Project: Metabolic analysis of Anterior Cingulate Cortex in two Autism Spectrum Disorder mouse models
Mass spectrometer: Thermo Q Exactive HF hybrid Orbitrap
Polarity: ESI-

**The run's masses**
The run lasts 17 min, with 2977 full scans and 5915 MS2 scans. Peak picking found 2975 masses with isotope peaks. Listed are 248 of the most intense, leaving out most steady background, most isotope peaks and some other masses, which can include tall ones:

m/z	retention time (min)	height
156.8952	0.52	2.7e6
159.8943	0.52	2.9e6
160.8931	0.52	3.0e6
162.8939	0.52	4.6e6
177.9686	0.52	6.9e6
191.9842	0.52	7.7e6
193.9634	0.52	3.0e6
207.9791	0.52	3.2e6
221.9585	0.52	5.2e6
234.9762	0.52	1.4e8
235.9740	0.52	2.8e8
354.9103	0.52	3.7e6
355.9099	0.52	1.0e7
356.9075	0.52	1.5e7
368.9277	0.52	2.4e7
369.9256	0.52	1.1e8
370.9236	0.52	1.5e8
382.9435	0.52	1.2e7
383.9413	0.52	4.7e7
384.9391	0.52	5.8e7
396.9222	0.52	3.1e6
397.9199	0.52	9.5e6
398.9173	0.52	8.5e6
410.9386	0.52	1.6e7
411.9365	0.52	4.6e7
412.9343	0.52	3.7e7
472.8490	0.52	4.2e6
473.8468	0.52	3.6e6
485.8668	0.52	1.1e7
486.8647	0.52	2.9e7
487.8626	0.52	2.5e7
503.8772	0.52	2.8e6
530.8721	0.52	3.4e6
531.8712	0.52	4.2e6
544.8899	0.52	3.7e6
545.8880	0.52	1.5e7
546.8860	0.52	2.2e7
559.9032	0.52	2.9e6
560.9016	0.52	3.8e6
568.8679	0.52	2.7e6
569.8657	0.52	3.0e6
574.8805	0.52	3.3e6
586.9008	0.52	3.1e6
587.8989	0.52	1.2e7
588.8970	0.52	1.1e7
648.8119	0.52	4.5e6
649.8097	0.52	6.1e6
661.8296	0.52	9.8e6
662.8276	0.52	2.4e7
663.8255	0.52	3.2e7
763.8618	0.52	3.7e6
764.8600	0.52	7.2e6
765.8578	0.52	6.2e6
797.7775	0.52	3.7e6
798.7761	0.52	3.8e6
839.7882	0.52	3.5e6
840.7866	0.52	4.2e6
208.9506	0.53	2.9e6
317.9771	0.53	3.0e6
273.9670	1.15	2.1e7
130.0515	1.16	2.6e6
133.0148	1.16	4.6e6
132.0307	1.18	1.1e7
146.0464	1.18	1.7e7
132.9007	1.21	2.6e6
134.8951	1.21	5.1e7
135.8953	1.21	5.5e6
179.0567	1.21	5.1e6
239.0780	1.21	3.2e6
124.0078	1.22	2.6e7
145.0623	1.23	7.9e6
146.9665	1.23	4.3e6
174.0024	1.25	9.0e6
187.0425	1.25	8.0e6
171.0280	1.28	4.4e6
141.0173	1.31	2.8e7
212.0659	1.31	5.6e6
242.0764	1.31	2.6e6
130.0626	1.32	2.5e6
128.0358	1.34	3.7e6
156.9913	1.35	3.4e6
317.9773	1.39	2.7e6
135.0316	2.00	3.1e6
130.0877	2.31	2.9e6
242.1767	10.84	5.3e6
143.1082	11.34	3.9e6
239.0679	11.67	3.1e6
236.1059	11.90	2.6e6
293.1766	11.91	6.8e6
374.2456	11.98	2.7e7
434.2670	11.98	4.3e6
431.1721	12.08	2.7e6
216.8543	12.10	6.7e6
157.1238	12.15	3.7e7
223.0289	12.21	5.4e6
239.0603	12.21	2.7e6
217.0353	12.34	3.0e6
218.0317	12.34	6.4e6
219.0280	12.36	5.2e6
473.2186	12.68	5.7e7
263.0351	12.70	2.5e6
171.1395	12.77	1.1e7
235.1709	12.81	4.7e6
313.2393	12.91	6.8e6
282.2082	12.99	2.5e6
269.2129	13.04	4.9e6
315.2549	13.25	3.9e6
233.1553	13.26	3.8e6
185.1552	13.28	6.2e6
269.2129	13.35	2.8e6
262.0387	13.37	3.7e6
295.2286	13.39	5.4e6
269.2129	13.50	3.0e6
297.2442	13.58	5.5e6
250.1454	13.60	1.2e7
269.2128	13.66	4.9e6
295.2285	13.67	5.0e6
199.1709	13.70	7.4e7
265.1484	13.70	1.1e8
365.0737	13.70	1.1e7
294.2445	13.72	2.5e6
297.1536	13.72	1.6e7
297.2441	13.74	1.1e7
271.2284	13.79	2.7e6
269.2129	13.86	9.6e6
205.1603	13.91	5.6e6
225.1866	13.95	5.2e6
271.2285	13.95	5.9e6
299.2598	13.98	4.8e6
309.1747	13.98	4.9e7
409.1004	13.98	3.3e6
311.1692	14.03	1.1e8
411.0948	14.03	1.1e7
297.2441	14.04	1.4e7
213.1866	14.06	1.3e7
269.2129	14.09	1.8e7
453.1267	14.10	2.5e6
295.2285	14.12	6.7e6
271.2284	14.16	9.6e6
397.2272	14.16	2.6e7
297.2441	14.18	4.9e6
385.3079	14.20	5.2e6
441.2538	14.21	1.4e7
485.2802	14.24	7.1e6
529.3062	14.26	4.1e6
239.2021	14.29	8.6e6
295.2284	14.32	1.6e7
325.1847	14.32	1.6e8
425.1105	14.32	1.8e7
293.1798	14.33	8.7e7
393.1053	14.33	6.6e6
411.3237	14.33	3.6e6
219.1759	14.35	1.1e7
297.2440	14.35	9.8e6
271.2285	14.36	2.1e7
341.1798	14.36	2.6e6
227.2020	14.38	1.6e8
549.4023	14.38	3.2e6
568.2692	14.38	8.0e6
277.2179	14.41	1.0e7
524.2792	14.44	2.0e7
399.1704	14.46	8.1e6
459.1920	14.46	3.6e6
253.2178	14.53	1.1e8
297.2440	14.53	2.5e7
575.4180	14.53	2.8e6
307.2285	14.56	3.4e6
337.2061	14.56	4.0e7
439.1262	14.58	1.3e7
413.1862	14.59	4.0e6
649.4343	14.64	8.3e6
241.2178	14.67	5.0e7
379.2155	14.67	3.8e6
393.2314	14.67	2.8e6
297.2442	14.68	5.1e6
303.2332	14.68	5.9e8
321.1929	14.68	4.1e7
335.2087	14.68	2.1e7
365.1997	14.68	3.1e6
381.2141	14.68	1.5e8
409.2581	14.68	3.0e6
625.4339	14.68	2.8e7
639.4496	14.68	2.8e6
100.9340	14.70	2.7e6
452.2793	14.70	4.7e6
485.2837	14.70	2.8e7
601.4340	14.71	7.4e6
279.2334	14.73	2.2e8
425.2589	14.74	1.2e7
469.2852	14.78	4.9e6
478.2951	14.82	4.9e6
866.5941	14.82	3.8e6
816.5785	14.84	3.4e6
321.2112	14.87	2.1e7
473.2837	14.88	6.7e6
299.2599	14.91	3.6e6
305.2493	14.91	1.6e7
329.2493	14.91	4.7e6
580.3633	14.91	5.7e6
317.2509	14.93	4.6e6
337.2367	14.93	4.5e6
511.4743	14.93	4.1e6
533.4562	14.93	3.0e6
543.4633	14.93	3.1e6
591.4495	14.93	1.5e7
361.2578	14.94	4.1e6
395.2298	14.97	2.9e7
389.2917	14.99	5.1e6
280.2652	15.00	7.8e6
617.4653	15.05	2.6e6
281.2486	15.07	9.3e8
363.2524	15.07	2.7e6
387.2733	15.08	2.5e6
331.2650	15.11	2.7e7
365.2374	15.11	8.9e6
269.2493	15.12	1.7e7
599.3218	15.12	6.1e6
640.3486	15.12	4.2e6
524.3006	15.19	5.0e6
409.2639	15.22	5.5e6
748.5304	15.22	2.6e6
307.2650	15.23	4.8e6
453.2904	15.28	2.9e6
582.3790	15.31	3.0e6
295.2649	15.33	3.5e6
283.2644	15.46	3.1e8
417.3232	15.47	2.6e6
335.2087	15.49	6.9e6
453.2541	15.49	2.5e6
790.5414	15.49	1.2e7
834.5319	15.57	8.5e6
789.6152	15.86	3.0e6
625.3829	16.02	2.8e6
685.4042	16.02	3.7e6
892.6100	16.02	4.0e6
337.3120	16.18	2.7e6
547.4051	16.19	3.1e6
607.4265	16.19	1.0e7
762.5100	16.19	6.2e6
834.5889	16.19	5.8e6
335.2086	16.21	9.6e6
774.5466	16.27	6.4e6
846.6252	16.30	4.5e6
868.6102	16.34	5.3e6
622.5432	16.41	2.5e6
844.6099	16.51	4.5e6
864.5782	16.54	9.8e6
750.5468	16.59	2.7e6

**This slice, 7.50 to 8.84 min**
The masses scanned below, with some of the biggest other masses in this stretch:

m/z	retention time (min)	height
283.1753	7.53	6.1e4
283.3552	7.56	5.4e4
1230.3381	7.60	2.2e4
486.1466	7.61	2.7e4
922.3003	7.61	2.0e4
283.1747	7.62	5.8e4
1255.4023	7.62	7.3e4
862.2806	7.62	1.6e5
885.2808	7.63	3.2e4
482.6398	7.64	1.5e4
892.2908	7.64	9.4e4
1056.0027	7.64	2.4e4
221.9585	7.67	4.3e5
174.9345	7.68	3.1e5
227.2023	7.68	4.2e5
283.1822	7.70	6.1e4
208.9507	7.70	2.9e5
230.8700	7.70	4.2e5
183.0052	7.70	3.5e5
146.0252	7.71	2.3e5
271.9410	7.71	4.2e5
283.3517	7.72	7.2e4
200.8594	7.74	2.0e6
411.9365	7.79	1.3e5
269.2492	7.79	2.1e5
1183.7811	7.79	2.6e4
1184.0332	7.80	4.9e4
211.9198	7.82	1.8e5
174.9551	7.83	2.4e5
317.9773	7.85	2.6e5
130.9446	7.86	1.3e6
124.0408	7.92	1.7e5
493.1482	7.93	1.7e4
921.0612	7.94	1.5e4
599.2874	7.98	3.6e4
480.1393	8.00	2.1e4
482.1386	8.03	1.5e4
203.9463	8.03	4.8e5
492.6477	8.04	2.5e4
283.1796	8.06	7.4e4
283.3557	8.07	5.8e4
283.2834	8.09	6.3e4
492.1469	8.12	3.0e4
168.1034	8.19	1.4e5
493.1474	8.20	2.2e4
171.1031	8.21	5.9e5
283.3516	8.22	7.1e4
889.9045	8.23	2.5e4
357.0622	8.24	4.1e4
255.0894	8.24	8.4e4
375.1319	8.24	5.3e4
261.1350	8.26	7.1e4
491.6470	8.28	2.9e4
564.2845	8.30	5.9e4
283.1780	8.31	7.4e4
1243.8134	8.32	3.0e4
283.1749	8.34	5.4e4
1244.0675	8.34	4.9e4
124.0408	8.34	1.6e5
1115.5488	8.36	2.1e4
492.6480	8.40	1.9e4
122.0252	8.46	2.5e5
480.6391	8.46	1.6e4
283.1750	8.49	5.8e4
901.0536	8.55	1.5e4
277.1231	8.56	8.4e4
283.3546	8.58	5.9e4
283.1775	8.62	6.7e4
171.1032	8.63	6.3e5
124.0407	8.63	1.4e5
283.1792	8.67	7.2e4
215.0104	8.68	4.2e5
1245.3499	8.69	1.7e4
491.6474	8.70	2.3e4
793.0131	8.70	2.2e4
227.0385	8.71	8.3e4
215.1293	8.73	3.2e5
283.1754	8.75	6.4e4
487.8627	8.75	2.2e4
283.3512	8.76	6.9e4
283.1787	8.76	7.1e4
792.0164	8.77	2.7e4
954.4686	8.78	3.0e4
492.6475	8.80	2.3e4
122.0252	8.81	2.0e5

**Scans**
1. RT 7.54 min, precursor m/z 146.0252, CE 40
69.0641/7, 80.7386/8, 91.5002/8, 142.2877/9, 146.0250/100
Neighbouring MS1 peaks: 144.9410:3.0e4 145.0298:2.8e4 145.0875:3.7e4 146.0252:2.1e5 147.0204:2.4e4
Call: Best ion formula, uncertain: C8H4NO2-. This scan alone may not settle the call.

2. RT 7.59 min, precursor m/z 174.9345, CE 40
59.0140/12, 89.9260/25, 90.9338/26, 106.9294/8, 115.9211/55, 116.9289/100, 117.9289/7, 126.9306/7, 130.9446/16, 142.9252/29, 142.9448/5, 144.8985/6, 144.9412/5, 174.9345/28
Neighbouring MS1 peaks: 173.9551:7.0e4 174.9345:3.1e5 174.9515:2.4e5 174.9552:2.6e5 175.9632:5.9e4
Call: Likely inorganic or metal-containing ion. (p = 0.80) The spectrum may be mixed.

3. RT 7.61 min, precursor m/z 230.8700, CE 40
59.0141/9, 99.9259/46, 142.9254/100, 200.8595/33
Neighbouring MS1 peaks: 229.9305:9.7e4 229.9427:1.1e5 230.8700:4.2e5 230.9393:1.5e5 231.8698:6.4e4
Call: Likely inorganic or metal-containing ion. (p = 0.80)

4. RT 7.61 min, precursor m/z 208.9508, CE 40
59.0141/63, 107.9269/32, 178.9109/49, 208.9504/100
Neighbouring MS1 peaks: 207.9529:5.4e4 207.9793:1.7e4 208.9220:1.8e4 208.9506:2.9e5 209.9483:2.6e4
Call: Likely inorganic or metal-containing ion. This scan alone may not settle the call. (p = 0.78)

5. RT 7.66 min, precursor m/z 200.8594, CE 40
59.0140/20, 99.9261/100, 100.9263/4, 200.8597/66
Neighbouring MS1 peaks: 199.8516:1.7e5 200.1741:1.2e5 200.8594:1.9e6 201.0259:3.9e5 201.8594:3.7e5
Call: Likely inorganic or metal-containing ion. This scan alone may not settle the call. (p = 0.78)

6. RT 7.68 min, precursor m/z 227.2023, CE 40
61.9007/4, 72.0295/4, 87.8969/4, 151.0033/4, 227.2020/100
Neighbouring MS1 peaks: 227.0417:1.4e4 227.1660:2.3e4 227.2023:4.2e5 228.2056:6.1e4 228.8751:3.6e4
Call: The ion is C14H27O2-.

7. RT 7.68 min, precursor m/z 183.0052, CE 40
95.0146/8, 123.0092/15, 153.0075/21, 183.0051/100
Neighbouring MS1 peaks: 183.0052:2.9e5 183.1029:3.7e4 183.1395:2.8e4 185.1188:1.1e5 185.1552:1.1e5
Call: [M-H]- of C6H4N2O5; best candidate, uncertain: 2,4-Dinitrophenol, O=[N+]([O-])c1ccc(O)c([N+](=O)[O-])c1.

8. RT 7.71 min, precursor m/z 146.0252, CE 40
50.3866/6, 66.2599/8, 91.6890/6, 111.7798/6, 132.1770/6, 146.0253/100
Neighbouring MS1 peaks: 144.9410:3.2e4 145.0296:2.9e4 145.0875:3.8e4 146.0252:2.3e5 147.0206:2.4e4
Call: Best ion formula, uncertain: C8H4NO2-. This scan alone may not settle the call.

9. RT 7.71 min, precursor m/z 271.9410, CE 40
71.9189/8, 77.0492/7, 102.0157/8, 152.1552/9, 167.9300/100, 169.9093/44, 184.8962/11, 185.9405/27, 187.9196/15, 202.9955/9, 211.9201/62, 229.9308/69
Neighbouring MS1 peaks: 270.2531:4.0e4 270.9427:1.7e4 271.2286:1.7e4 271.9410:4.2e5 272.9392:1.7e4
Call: Likely inorganic or metal-containing ion. (p = 0.80)

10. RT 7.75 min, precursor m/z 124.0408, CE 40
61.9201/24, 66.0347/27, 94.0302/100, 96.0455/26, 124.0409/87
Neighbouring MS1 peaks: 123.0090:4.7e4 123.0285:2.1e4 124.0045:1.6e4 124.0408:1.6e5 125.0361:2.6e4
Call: The ion is C6H6NO2-. (p = 1.00). Likely class: Organooxygen compounds.
Peak formulas, by exact mass:
  124.0409: C6H6NO2- (precursor)
  96.0455: C5H6NO- (CO lost)
  94.0302: C5H4NO- (CH2O lost)
  66.0347: C4H4N- (C2H2O2 lost)

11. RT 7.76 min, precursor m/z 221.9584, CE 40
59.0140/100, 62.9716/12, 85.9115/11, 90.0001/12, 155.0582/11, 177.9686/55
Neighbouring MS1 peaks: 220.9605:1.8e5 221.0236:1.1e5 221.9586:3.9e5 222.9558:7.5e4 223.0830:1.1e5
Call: Mass differences fit CO2 to 177.9686. No formula scored well. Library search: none.

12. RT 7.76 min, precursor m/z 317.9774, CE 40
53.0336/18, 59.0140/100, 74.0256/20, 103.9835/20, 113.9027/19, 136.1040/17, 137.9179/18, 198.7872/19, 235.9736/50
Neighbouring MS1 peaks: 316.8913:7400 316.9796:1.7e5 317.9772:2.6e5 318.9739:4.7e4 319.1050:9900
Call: Probably not a sample metabolite as such: salt cluster ion, C6H11NO8PNaK-. This scan alone may not settle the call. (p = 0.93)

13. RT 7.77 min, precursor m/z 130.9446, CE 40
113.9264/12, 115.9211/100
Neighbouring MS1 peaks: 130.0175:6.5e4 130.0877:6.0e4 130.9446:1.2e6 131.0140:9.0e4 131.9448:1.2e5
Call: Likely inorganic or metal-containing ion. (p = 0.80)

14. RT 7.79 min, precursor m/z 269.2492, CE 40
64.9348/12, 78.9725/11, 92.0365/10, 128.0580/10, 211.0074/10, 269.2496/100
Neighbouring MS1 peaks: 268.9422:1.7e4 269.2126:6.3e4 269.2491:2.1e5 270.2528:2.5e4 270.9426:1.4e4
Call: Best ion formula, uncertain: C17H33O2-.

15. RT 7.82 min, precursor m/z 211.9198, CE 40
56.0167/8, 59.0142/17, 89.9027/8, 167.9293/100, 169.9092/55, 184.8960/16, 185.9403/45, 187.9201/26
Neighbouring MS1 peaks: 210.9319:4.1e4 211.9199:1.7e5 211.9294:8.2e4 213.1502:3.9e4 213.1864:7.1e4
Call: Likely inorganic or metal-containing ion. (p = 0.80)

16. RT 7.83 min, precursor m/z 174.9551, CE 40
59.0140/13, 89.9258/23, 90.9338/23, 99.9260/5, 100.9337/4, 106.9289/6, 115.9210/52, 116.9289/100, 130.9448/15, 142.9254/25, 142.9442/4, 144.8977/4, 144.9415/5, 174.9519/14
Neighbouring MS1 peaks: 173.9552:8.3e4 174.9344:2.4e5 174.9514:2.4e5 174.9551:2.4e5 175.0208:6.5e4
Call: Likely inorganic or metal-containing ion. (p = 0.80) The spectrum may be mixed.

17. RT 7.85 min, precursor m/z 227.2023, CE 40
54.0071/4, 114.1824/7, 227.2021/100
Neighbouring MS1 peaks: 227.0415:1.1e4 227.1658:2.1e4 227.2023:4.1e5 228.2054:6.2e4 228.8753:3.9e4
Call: Best ion formula, uncertain: C14H27O2-. This scan alone may not settle the call.

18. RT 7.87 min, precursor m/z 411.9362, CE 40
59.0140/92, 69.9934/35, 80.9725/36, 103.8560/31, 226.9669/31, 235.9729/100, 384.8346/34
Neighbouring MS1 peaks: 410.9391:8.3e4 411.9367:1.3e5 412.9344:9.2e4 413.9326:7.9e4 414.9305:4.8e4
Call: Likely inorganic or metal-containing ion. (p = 0.65)

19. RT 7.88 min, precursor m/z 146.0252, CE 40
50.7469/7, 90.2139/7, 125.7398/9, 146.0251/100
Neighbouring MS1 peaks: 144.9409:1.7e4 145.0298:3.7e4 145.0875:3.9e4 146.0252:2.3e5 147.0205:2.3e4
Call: The ion is C8H4NO2-. This scan alone may not settle the call.

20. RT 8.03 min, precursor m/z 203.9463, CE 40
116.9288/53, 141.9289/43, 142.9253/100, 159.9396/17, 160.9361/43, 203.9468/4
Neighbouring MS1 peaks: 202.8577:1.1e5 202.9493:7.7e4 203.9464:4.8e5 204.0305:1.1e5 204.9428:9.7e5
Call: Likely inorganic or metal-containing ion. (p = 0.80)

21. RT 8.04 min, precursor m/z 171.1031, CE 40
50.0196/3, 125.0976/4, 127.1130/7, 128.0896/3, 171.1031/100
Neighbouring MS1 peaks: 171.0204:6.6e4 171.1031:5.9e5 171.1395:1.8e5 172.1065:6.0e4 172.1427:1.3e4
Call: The ion is C9H15O3-. (p = 0.99).
Peak formulas, by exact mass:
  171.1031: C9H15O3- (precursor)
  127.1130: C8H15O- (CO2 lost)
  125.0976: C8H13O- (CH2O2 lost)

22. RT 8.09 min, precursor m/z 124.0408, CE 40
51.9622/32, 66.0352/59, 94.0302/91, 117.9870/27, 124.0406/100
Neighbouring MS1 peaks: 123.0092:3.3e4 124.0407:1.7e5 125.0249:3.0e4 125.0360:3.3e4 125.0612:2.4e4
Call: The ion is C6H6NO2-. (p = 0.99).
Peak formulas, by exact mass:
  124.0406: C6H6NO2- (precursor)
  94.0302: C5H4NO- (CH2O lost)
  66.0352: C4H4N- (C2H2O2 lost)

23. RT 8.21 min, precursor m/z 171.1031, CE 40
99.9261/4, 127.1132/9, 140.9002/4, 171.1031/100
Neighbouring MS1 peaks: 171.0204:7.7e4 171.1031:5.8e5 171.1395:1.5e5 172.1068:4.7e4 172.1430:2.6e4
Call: The ion is C9H15O3-. (p = 0.97).
Peak formulas, by exact mass:
  171.1031: C9H15O3- (precursor)
  127.1132: C8H15O- (CO2 lost)

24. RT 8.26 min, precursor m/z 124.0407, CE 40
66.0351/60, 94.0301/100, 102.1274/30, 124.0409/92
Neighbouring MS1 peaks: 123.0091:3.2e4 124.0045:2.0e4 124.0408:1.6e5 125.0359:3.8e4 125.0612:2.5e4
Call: The ion is C6H6NO2-. (p = 0.99).
Peak formulas, by exact mass:
  124.0409: C6H6NO2- (precursor)
  94.0301: C5H4NO- (CH2O lost)
  66.0351: C4H4N- (C2H2O2 lost)

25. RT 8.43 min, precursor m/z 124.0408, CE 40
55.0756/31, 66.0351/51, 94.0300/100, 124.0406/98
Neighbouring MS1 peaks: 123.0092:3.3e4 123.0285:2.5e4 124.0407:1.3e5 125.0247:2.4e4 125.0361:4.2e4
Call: The ion is C6H6NO2-. (p = 1.00). Likely class: Organooxygen compounds.
Peak formulas, by exact mass:
  124.0406: C6H6NO2- (precursor)
  94.0300: C5H4NO- (CH2O lost)
  66.0351: C4H4N- (C2H2O2 lost)

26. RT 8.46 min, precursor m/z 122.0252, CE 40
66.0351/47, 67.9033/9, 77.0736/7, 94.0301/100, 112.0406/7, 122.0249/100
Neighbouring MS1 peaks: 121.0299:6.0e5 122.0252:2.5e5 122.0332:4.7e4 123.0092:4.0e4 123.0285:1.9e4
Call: C6H4NO2-; most likely C6H5NO2 as [M-H]-. No structure assigned. (p = 0.93).
Peak formulas, by exact mass:
  122.0249: C6H4NO2- (precursor)
  94.0301: C5H4NO- (CO lost)
  66.0351: C4H4N- (C2O2 lost)

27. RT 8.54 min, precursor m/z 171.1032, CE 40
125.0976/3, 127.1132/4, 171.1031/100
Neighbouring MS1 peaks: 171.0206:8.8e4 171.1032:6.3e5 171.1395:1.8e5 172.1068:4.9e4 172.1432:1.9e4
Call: The ion is C9H15O3-. (p = 1.00).
Peak formulas, by exact mass:
  171.1031: C9H15O3- (precursor)
  127.1132: C8H15O- (CO2 lost)
  125.0976: C8H13O- (CH2O2 lost)

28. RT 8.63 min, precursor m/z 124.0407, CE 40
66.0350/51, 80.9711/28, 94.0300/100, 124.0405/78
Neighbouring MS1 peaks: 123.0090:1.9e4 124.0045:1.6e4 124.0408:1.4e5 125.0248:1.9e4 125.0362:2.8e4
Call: The ion is C6H6NO2-. (p = 0.99).
Peak formulas, by exact mass:
  124.0405: C6H6NO2- (precursor)
  94.0300: C5H4NO- (CH2O lost)
  66.0350: C4H4N- (C2H2O2 lost)

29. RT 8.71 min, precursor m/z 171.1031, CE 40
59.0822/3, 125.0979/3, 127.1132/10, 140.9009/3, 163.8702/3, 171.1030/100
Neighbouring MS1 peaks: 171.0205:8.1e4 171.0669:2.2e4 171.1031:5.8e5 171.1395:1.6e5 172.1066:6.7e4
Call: The ion is C9H15O3-. (p = 0.99).
Peak formulas, by exact mass:
  171.1030: C9H15O3- (precursor)
  127.1132: C8H15O- (CO2 lost)
  125.0979: C8H13O- (CH2O2 lost)

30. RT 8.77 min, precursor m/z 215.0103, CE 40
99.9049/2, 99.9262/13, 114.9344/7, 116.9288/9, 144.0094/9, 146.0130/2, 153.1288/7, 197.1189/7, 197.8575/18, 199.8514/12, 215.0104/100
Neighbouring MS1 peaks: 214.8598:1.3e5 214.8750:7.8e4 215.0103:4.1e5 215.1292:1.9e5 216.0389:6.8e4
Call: Likely inorganic or metal-containing ion. (p = 0.80) The spectrum may be mixed.

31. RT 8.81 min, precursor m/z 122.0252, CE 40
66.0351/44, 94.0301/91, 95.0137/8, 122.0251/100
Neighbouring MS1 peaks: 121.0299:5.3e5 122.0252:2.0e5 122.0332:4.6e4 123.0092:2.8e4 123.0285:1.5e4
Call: C6H4NO2-; most likely C6H5NO2 as [M-H]-. No structure assigned. (p = 0.94).
Peak formulas, by exact mass:
  122.0251: C6H4NO2- (precursor)
  95.0137: C5H3O2- (HCN lost)
  94.0301: C5H4NO- (CO lost)
  66.0351: C4H4N- (C2O2 lost)

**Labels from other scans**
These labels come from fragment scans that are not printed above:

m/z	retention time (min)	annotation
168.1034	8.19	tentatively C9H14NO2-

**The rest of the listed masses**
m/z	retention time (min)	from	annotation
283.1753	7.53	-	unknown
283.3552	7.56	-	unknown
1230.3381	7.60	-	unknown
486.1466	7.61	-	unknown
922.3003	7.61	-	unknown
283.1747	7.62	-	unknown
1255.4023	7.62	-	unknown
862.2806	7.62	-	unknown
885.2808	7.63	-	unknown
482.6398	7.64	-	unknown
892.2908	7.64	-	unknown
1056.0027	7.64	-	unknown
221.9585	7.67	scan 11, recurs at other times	unknown (perhaps background, or a peak's tail)
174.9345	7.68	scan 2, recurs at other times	probably an inorganic or metal-containing ion (perhaps background, or a peak's tail)
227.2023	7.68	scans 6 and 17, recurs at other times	probably C14H27O2- (perhaps background, or a peak's tail)
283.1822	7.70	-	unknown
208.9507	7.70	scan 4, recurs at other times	probably an inorganic or metal-containing ion (perhaps background, or a peak's tail)
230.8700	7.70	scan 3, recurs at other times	probably an inorganic or metal-containing ion (perhaps background, or a peak's tail)
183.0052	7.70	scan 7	tentatively 2,4-Dinitrophenol, C6H4N2O5 [M-H]-
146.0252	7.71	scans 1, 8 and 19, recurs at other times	tentatively C8H4NO2- (perhaps background, or a peak's tail)
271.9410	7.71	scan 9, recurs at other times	probably an inorganic or metal-containing ion (perhaps background, or a peak's tail)
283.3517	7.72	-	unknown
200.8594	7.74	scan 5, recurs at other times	probably an inorganic or metal-containing ion (perhaps background, or a peak's tail)
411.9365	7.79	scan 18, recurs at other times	probably an inorganic or metal-containing ion (perhaps background, or a peak's tail)
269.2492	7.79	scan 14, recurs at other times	tentatively C17H33O2- (perhaps background, or a peak's tail)
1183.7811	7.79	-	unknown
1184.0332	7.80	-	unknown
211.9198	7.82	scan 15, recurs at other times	probably an inorganic or metal-containing ion (perhaps background, or a peak's tail)
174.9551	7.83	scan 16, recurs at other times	probably an inorganic or metal-containing ion (perhaps background, or a peak's tail)
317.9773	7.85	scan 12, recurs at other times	probably a salt cluster ion (perhaps background, or a peak's tail)
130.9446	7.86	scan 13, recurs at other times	probably an inorganic or metal-containing ion (perhaps background, or a peak's tail)
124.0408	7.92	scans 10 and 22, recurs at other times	C6H6NO2- (perhaps background, or a peak's tail)
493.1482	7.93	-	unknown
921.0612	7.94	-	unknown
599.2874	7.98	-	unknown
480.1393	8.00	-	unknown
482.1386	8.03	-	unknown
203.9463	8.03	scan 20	probably an inorganic or metal-containing ion
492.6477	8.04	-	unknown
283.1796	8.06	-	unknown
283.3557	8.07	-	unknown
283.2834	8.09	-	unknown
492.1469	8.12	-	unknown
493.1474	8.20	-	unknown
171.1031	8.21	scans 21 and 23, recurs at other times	C9H15O3- (perhaps background, or a peak's tail)
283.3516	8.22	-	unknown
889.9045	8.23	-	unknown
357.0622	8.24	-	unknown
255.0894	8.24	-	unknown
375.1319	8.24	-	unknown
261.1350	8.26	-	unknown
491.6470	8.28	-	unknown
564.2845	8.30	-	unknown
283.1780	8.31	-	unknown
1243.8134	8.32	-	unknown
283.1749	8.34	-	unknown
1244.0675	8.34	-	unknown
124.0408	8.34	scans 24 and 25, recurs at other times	C6H6NO2- (perhaps background, or a peak's tail)
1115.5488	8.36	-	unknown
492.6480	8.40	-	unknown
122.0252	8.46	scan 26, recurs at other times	probably C6H5NO2 [M-H]- (perhaps background, or a peak's tail)
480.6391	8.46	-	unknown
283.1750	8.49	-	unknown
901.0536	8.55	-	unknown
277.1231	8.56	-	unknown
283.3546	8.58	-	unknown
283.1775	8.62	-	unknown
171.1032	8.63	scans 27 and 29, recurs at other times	C9H15O3- (perhaps background, or a peak's tail)
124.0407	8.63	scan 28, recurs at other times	C6H6NO2- (perhaps background, or a peak's tail)
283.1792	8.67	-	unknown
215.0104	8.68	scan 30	probably an inorganic or metal-containing ion
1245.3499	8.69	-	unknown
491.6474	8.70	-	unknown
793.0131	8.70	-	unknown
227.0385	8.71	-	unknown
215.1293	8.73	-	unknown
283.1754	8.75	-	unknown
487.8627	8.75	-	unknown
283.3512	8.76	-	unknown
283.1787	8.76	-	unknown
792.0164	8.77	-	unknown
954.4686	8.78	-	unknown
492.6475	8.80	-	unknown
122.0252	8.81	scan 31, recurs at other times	probably C6H5NO2 [M-H]- (perhaps background, or a peak's tail)